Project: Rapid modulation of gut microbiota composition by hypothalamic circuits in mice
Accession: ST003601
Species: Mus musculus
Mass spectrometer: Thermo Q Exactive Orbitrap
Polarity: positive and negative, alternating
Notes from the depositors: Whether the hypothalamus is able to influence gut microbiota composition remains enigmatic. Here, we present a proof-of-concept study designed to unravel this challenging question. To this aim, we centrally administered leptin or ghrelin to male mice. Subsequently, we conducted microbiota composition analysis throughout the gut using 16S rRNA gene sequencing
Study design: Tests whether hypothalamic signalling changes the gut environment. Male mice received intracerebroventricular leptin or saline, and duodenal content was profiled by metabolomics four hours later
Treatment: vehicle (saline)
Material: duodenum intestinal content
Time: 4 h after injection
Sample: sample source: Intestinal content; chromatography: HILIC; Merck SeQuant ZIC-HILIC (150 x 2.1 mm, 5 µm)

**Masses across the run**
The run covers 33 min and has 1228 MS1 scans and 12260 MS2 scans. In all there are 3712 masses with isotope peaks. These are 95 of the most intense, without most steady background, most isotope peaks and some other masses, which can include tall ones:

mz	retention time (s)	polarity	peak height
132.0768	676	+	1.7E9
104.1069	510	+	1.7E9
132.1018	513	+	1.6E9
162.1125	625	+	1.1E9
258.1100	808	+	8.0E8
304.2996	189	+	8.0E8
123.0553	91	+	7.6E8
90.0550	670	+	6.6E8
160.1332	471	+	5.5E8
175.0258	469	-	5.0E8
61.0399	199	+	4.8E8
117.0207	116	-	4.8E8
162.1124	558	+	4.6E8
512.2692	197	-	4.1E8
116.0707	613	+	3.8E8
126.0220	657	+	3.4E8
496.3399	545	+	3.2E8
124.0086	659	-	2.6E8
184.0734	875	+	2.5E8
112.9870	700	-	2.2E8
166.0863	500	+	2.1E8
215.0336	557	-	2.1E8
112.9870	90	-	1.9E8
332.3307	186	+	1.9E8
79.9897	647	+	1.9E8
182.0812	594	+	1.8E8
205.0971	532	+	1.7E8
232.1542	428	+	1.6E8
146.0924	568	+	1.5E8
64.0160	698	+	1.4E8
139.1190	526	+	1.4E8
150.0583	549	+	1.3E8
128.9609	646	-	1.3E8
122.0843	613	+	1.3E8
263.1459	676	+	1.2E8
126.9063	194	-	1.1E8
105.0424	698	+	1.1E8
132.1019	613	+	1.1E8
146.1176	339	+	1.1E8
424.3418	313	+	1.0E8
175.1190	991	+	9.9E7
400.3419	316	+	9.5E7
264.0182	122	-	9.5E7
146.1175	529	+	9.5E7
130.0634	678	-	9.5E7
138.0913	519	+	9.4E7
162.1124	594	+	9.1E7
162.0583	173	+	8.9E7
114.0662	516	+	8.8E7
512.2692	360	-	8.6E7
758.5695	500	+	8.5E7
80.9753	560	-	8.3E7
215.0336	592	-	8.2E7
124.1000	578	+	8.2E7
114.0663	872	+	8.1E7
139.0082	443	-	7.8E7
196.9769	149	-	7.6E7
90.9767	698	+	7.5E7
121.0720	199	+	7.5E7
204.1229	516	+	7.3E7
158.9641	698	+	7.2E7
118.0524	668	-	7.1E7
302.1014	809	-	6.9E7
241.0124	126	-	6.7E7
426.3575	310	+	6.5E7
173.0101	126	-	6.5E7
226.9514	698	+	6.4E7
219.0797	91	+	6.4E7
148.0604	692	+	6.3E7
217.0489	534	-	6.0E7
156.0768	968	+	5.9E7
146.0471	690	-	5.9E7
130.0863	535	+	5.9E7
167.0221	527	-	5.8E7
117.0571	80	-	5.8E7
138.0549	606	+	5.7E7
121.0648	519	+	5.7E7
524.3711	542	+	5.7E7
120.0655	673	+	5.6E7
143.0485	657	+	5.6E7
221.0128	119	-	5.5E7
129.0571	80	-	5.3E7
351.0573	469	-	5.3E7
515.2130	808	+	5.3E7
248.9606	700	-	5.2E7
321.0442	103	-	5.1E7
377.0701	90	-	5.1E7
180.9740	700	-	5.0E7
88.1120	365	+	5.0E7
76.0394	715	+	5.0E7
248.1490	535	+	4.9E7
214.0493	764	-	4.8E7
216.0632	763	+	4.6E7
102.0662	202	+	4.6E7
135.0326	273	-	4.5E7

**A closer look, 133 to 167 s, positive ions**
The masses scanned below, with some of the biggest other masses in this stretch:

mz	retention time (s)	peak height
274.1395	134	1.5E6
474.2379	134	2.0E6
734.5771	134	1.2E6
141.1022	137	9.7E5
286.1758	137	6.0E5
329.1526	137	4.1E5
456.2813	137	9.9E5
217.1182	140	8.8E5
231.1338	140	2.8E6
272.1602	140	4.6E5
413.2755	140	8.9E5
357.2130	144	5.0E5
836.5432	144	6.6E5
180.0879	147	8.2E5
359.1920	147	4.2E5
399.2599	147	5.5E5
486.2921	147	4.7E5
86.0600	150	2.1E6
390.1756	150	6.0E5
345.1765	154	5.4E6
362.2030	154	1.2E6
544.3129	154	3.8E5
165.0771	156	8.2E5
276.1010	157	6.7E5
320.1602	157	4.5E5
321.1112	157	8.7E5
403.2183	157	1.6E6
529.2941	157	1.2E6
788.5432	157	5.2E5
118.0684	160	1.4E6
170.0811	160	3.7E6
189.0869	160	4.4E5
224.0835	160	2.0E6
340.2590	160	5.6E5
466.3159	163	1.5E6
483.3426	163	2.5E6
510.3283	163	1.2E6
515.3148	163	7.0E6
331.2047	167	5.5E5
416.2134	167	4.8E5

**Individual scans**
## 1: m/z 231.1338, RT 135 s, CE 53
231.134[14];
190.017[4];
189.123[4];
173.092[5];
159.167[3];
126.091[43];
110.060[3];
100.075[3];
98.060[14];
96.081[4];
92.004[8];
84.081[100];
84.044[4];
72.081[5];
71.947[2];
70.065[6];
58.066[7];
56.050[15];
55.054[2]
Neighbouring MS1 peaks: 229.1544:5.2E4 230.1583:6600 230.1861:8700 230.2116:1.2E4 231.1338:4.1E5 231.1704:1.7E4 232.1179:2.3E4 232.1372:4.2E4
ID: [M+H]+ of C10H18N2O4, probably N,N'-Diacetyl-lysine, CC(=O)NCCCCC(NC(C)=O)C(=O)O. Confidence 0.75. Class: Carboxylic acids and derivatives.
Annotated peaks:
  231.134 = precursor
  189.123 = C8H17N2O3+ loss of C2H2O
  173.092 = C7H13N2O3+ loss of C3H6O
  126.091 = C7H12NO+
  98.060 = C5H8NO+
  84.081 = C5H10N+
  84.044 = C4H6NO+
  72.081 = C4H10N+
  70.065 = C4H8N+
  58.066 = C3H8N+
  56.050 = C3H6N+
Ranked candidates for C10H18N2O4 [M+H]+:
  N,N'-Diacetyl-lysine, CC(=O)NCCCCC(NC(C)=O)C(=O)O: 0.75
  other: 0.25

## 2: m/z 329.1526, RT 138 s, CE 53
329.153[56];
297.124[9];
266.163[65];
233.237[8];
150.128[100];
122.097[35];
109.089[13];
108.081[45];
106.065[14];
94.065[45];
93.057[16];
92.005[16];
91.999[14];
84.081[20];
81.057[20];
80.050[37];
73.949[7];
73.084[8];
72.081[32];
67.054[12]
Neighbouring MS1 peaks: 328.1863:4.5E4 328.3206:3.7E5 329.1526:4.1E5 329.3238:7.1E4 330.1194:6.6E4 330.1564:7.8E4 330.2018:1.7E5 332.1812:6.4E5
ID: Candidate ion formulas, none certain: C15H25N2O4S+, score 0.65. The first would be C15H24N2O4S as [M+H]+. Under C15H25N2O4S+: assigned product ions: 150.128 C10H16N+, 122.097 C8H12N+, 108.081 C7H10N+, 106.065 C7H8N+, 94.065 C6H8N+, 84.081 C5H10N+, 80.050 C5H6N+, 72.081 C4H10N+, 67.054 C5H7+.

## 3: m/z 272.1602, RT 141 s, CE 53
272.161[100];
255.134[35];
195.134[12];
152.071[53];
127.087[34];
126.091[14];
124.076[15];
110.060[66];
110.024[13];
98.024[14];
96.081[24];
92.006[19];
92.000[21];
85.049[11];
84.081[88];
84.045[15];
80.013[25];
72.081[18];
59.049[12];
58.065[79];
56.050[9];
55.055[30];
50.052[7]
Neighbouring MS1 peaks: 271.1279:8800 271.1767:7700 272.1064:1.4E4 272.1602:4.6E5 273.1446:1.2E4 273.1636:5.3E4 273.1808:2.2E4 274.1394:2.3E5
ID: Best ion formula, uncertain: C12H22N3O4+. Confidence 0.76.
Annotated peaks:
  272.161 = precursor
  255.134 = C12H19N2O4+ loss of NH3
  195.134 = C7H19N2O4+ loss of C5H3N
  152.071 = C8H10NO2+
  127.087 = C6H11N2O+
  126.091 = C7H12NO+
  124.076 = C7H10NO+
  110.060 = C6H8NO+
  110.024 = C5H4NO2+
  98.024 = C4H4NO2+
  96.081 = C6H10N+
  92.000 = C4N2O+•
  84.081 = C5H10N+
  84.045 = C4H6NO+
  80.013 = C4H2NO+
  72.081 = C4H10N+
  59.049 = C3H7O+
  58.065 = C3H8N+
  56.050 = C3H6N+
  55.055 = C4H7+

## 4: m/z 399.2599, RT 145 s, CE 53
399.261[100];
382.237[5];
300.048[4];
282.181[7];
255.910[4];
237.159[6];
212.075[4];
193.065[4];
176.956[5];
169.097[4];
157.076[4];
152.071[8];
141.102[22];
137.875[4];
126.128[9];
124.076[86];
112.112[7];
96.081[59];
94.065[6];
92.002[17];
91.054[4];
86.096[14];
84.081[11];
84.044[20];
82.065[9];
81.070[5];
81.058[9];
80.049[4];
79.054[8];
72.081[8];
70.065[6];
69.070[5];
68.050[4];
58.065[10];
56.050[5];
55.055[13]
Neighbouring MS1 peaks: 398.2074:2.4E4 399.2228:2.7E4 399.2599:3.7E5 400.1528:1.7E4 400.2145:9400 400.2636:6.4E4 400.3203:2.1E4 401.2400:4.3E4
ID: Level 4: C19H34N4O5 | [M+H]+.
Annotated peaks:
  399.261 = precursor
  282.181 = C14H24N3O3+
  193.065 = C14H9O+
  169.097 = C8H13N2O2+
  157.076 = C10H9N2+
  152.071 = C8H10NO2+
  141.102 = C7H13N2O+
  126.128 = C8H16N+
  124.076 = C7H10NO+
  112.112 = C7H14N+
  96.081 = C6H10N+
  94.065 = C6H8N+
  91.054 = C7H7+
  86.096 = C5H12N+
  84.081 = C5H10N+
  84.044 = C4H6NO+
  82.065 = C5H8N+
  81.070 = C6H9+
  80.049 = C5H6N+
  79.054 = C6H7+
  72.081 = C4H10N+
  70.065 = C4H8N+
  69.070 = C5H9+
  68.050 = C4H6N+
  58.065 = C3H8N+
  56.050 = C3H6N+
  55.055 = C4H7+

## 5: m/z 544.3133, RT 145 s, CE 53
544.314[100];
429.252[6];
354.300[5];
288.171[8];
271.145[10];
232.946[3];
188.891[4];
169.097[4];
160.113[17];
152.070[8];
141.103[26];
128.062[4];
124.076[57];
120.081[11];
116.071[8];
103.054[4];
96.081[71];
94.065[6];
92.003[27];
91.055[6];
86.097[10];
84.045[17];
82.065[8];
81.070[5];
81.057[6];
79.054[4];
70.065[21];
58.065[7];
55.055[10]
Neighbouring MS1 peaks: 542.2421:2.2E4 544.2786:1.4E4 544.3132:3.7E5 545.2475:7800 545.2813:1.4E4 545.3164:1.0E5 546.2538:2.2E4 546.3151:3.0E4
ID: Fragments with one fitting formula: 169.097 C8H13N2O2+, 160.113 C11H14N+, 152.070 C8H10NO2+, 141.103 C7H13N2O+, 124.076 C7H10NO+, 120.081 C8H10N+, 116.071 C5H10NO2+, 103.054 C8H7+, 96.081 C6H10N+, 94.065 C6H8N+, 91.055 C7H7+, 86.097 C5H12N+, 84.045 C4H6NO+, 82.065 C5H8N+, 81.070 C6H9+, 79.054 C6H7+, 70.065 C4H8N+, 58.065 C3H8N+, 55.055 C4H7+. Often a marker: 84.045 (glutamate or glutamine fragment), 70.065 (proline immonium); isomers are possible.

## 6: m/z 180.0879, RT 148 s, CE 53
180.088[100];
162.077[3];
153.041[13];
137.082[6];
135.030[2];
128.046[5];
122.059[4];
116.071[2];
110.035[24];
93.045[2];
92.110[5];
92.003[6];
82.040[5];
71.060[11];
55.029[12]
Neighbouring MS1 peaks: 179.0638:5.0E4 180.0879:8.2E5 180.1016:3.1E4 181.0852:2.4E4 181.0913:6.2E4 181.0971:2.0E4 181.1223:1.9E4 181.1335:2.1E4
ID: Likely formula C7H9N5O ([M+H]+, ion C7H10N5O+). Confidence 0.99. Class: Imidazopyrimidines.
Annotated peaks:
  180.088 = precursor
  162.077 = C7H8N5+ loss of H2O
  137.082 = C6H9N4+ loss of HNCO
  135.030 = C5H3N4O+ loss of C2H7N
  122.059 = C5H6N4+•
  110.035 = C4H4N3O+ loss of C3H6N2
  93.045 = C5H5N2+ loss of C2H5N3O
  82.040 = C3H4N3+ loss of C4H6N2O
  71.060 = C3H7N2+
  55.029 = C2H3N2+
Ranked candidates for C7H9N5O [M+H]+:
  CN(C)c1nc2nc[nH]c2c(=O)[nH]1: 0.46
  other: 0.54

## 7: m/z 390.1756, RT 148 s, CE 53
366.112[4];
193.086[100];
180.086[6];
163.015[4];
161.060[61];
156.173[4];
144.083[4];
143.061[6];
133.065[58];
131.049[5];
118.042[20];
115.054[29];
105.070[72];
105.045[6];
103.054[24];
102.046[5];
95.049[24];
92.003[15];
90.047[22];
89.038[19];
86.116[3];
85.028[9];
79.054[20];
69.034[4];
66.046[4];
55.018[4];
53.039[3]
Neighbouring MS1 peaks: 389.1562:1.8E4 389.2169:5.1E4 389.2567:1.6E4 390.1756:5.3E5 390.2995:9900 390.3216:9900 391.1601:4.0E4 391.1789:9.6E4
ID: Putatively Syringin (C17H24O9, [M+NH4]+): COc1cc(C=CCO)cc(OC)c1OC1OC(CO)C(O)C(O)C1O Isomers are not excluded. Class: Organic oxygen compounds > Organooxygen compounds.
Annotated peaks:
  193.086 = C11H13O3+
  180.086 = C6H14NO5+
  161.060 = C10H9O2+
  133.065 = C9H9O+
  131.049 = C9H7O+
  118.042 = C8H6O+•
  115.054 = C9H7+
  105.070 = C8H9+
  103.054 = C8H7+
  95.049 = C6H7O+
  90.047 = C7H6+•
  89.038 = C7H5+
  85.028 = C4H5O2+
  79.054 = C6H7+
  69.034 = C4H5O+
  55.018 = C3H3O+
  53.039 = C4H5+

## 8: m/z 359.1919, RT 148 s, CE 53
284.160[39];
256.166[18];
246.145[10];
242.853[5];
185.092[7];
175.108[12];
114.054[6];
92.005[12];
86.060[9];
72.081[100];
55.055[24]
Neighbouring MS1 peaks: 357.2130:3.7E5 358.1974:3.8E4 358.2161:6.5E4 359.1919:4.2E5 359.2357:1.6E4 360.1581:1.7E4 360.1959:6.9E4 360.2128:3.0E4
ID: Likely formula C15H26N4O6 ([M+H]+, ion C15H27N4O6+). Confidence 0.97. Class: Polypeptides.
Annotated peaks:
  284.160 = C13H22N3O4+ loss of C2H5NO2
  256.166 = C12H22N3O3+
  246.145 = C10H20N3O4+
  185.092 = C8H13N2O3+
  175.108 = C7H15N2O3+
  114.054 = C5H8NO2+
  86.060 = C4H8NO+
  72.081 = C4H10N+
  55.055 = C4H7+
Ranked candidates for C15H26N4O6 [M+H]+:
  CC(=O)NC(C)C(=O)NC(C)C(=O)NC(C(=O)NCC(=O)O)C(C)C (in silico): 0.20
  other: 0.80

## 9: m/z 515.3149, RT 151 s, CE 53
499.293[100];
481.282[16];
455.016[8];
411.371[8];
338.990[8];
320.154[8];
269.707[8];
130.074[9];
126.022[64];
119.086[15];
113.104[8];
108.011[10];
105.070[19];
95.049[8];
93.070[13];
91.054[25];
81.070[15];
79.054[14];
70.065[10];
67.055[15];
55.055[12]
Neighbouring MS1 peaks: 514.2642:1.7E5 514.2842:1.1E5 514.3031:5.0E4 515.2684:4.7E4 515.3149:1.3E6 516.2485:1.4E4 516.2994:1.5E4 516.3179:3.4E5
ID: Best ion formula, uncertain: C26H47N2O6S+. This ion alone may not settle the call. Confidence 0.89.
Annotated peaks:
  320.154 = C14H26NO5S+
  126.022 = C2H8NO3S+
  119.086 = C9H11+
  108.011 = C2H6NO2S+
  105.070 = C8H9+
  95.049 = C6H7O+
  93.070 = C7H9+
  91.054 = C7H7+
  81.070 = C6H9+
  79.054 = C6H7+
  70.065 = C4H8N+
  67.055 = C5H7+
  55.055 = C4H7+

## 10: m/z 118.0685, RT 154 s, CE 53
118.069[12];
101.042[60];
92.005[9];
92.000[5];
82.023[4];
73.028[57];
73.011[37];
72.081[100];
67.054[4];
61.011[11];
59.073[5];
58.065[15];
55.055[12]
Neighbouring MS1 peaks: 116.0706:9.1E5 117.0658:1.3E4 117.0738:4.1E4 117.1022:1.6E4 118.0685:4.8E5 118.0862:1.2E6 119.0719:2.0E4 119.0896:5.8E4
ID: Likely formula C5H11NS ([M+H]+, ion C5H12NS+). Confidence 0.96.
Annotated peaks:
  118.069 = precursor
  101.042 = C5H9S+ loss of NH3
  73.011 = C3H5S+ loss of C2H7N
  72.081 = C4H10N+ loss of CH2S
  61.011 = C2H5S+ loss of C3H7N
  58.065 = C3H8N+ loss of C2H4S
  55.055 = C4H7+ loss of CH5NS

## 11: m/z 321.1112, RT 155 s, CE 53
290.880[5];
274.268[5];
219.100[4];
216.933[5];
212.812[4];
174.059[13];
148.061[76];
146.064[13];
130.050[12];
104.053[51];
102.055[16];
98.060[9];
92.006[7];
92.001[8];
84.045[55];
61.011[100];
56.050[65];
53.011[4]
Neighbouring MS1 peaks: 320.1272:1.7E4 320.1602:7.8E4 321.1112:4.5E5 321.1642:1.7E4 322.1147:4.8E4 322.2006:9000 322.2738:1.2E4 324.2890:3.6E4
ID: Likely formula C12H20N2O6S ([M+H]+, ion C12H21N2O6S+). Confidence 0.98.
Annotated peaks:
  174.059 = C7H12NO2S+
  148.061 = C5H10NO4+
  146.064 = C6H12NOS+
  130.050 = C5H8NO3+
  104.053 = C4H10NS+
  102.055 = C4H8NO2+
  98.060 = C5H8NO+
  84.045 = C4H6NO+
  61.011 = C2H5S+
  56.050 = C3H6N+
Ranked candidates for C12H20N2O6S [M+H]+:
  CSCCC(NC(C)=O)C(=O)NC(CCC(=O)O)C(=O)O (in silico): 0.23
  other: 0.77

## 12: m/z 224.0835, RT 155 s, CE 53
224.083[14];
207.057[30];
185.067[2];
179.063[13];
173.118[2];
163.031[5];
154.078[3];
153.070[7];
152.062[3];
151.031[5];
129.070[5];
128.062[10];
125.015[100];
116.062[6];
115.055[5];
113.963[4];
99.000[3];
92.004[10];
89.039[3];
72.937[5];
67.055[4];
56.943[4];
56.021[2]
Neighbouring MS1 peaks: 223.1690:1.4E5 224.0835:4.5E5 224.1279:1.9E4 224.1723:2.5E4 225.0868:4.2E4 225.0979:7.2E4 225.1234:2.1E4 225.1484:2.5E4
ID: The ion is C12H15ClNO+. Confidence 1.00.
Annotated peaks:
  224.083 = precursor
  207.057 = C12H12ClO+ loss of NH3
  179.063 = C11H12Cl+ loss of CH3NO
  163.031 = C10H8Cl+ loss of C2H7NO
  151.031 = C9H8Cl+ loss of C3H7NO
  129.070 = C10H9+ loss of C2H6ClNO
  128.062 = C10H8+•
  125.015 = C7H6Cl+ loss of C5H9NO
  115.055 = C9H7+
  67.055 = C5H7+

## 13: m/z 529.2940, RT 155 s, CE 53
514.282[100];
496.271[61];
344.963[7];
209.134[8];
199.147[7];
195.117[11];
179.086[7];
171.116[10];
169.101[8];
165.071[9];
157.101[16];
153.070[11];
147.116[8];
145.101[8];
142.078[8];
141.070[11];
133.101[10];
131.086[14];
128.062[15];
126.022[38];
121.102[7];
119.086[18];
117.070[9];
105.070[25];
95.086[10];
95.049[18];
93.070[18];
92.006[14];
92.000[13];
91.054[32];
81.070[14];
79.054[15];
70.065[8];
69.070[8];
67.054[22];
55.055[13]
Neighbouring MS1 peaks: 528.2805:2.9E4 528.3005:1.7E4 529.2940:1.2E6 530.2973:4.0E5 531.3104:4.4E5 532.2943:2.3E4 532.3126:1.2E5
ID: Fragments with one fitting formula: 169.101 C13H13+, 157.101 C12H13+, 153.070 C12H9+, 141.070 C11H9+, 133.101 C10H13+, 131.086 C10H11+, 119.086 C9H11+, 117.070 C9H9+, 105.070 C8H9+, 95.086 C7H11+, 95.049 C6H7O+, 93.070 C7H9+, 91.054 C7H7+, 81.070 C6H9+, 79.054 C6H7+, 70.065 C4H8N+, 69.070 C5H9+, 67.054 C5H7+, 55.055 C4H7+. Often a marker: 91.054 (benzyl or tropylium); isomers are possible.

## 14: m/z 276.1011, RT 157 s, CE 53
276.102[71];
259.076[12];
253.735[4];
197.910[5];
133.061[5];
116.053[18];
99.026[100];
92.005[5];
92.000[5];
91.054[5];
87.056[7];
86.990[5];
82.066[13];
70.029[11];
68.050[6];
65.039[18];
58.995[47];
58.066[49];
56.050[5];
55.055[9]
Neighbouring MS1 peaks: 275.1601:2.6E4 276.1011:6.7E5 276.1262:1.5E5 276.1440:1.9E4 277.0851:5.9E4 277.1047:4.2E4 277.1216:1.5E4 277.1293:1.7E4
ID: Likely formula C10H17N3O4S ([M+H]+, ion C10H18N3O4S+). Confidence 0.97. Class: Carboxylic acids and derivatives.
Annotated peaks:
  276.102 = precursor
  133.061 = C4H9N2O3+
  116.053 = C5H10NS+
  99.026 = C5H7S+
  91.054 = C7H7+
  87.056 = C3H7N2O+
  86.990 = C3H3OS+
  82.066 = C5H8N+
  70.029 = C3H4NO+
  68.050 = C4H6N+
  65.039 = C5H5+
  58.995 = C2H3S+
  58.066 = C3H8N+
  56.050 = C3H6N+
  55.055 = C4H7+
Ranked candidates for C10H17N3O4S [M+H]+:
  CC1(C)NC(C(=O)NC(CC(N)=O)C(=O)O)CS1 (in silico): 0.17
  other: 0.83

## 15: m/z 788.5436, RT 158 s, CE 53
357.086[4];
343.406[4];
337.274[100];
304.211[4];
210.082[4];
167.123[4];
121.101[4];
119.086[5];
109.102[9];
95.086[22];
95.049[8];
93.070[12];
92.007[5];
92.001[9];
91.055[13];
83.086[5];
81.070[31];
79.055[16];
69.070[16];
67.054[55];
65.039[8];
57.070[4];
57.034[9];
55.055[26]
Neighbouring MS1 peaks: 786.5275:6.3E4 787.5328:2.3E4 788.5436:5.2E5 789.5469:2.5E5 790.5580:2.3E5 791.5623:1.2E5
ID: The ion is C42H79NO10P+. Confidence 0.99. Class: Glycerophospholipids.
Annotated peaks:
  337.274 = C21H37O3+
  119.086 = C9H11+
  109.102 = C8H13+
  95.086 = C7H11+
  95.049 = C6H7O+
  93.070 = C7H9+
  91.055 = C7H7+
  83.086 = C6H11+
  81.070 = C6H9+
  79.055 = C6H7+
  69.070 = C5H9+
  67.054 = C5H7+
  65.039 = C5H5+
  57.070 = C4H9+
  57.034 = C3H5O+
  55.055 = C4H7+

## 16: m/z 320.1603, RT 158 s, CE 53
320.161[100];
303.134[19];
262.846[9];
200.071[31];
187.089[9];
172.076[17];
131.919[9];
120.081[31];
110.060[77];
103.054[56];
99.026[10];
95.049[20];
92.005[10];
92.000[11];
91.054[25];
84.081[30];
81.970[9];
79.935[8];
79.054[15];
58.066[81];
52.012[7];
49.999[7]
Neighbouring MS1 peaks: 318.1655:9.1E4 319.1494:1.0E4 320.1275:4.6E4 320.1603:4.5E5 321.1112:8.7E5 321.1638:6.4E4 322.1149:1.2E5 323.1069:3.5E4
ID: Best ion formula, uncertain: C16H22N3O4+. Confidence 0.61.
Annotated peaks:
  320.161 = precursor
  303.134 = C16H19N2O4+ loss of NH3
  200.071 = C12H10NO2+
  172.076 = C11H10NO+
  120.081 = C8H10N+
  110.060 = C6H8NO+
  103.054 = C8H7+
  95.049 = C6H7O+
  92.000 = C4N2O+•
  91.054 = C7H7+
  84.081 = C5H10N+
  79.054 = C6H7+
  58.066 = C3H8N+

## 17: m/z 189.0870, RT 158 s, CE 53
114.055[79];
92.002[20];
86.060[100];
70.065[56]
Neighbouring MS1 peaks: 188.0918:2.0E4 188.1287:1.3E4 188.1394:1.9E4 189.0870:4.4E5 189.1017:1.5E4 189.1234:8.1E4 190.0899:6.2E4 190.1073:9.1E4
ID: Likely formula C7H12N2O4 ([M+H]+, ion C7H13N2O4+). Confidence 0.99. Class: Carboxylic acids and derivatives.
Annotated peaks:
  114.055 = C5H8NO2+ loss of C2H5NO2
  86.060 = C4H8NO+
  70.065 = C4H8N+
Ranked candidates for C7H12N2O4 [M+H]+:
  2-[[(2R)-2-acetamidopropanoyl]amino]acetic acid, CC(=O)NC(C)C(=O)NCC(=O)O: 0.16
  other: 0.84

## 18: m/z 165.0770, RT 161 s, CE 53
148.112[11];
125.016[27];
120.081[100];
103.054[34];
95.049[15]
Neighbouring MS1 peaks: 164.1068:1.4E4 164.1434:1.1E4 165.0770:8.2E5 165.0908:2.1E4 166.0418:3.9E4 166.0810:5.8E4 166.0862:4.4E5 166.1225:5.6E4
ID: The ion is C7H9N4O+. A better scan would help confirm this. Much of the strong signal is not assigned to this ion.

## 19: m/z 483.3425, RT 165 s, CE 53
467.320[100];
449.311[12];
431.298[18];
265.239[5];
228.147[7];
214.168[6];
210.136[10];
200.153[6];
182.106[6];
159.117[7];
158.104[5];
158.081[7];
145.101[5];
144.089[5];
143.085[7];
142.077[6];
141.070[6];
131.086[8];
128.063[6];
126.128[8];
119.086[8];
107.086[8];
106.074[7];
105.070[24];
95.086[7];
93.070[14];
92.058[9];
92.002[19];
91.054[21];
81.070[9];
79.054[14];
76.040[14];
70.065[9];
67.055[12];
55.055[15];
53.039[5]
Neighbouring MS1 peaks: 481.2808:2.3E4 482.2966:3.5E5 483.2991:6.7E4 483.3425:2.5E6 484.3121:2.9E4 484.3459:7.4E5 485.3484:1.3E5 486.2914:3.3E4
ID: Best ion formula, uncertain: C26H47N2O6+.

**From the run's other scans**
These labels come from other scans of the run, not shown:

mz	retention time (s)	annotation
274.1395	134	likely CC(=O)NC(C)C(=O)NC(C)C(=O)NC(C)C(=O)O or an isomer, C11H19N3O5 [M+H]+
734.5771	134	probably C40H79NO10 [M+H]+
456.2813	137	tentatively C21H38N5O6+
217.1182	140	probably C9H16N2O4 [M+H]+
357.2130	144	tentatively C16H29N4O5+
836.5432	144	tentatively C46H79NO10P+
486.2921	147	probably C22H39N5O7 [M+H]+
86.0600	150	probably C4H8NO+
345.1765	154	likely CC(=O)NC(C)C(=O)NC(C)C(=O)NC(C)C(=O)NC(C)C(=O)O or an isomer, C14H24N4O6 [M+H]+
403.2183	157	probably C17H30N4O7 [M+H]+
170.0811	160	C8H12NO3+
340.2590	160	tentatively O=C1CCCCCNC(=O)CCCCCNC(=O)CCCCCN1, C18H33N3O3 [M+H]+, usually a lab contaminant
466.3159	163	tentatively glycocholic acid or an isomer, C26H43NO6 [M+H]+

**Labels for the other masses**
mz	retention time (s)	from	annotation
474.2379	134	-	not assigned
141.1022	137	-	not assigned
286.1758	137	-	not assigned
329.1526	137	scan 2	not assigned
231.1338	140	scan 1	likely N,N'-Diacetyl-lysine, C10H18N2O4 [M+H]+
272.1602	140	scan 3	tentatively C12H22N3O4+
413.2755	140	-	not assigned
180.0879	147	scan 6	probably C7H9N5O [M+H]+
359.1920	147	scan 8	probably C15H26N4O6 [M+H]+
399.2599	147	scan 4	probably C19H34N4O5 [M+H]+
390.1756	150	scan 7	putatively Syringin or an isomer, C17H24O9 [M+NH4]+
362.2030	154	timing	probably [M+NH4]+ of the molecule that gives 345.1765 (C14H24N4O6)
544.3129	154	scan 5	not assigned
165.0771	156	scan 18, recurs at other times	probably C7H9N4O+ (the spectrum may be mixed) (perhaps background, or a peak's tail)
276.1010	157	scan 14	probably C10H17N3O4S [M+H]+
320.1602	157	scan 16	tentatively C16H22N3O4+
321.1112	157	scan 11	probably C12H20N2O6S [M+H]+
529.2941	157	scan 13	not assigned
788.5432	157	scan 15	C42H79NO10P+
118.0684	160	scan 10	probably C5H11NS [M+H]+
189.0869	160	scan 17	probably C7H12N2O4 [M+H]+
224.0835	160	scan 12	C12H15ClNO+
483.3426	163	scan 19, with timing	probably [M+NH4]+ of the molecule that gives 466.3159 (tentatively glycocholic acid or an isomer)
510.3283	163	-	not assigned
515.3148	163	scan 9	tentatively C26H47N2O6S+
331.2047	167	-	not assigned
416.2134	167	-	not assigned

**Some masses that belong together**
- At 154 s, 2 masses probably come from one molecule, likely CC(=O)NC(C)C(=O)NC(C)C(=O)NC(C)C(=O)NC(C)C(=O)O or an isomer (C14H24N4O6): 345.1765 [M+H]+ and 362.2030 [M+NH4]+.
- At 163 s, 2 masses probably come from one molecule, tentatively glycocholic acid or an isomer (C26H43NO6): 466.3159 [M+H]+ and 483.3426 [M+NH4]+.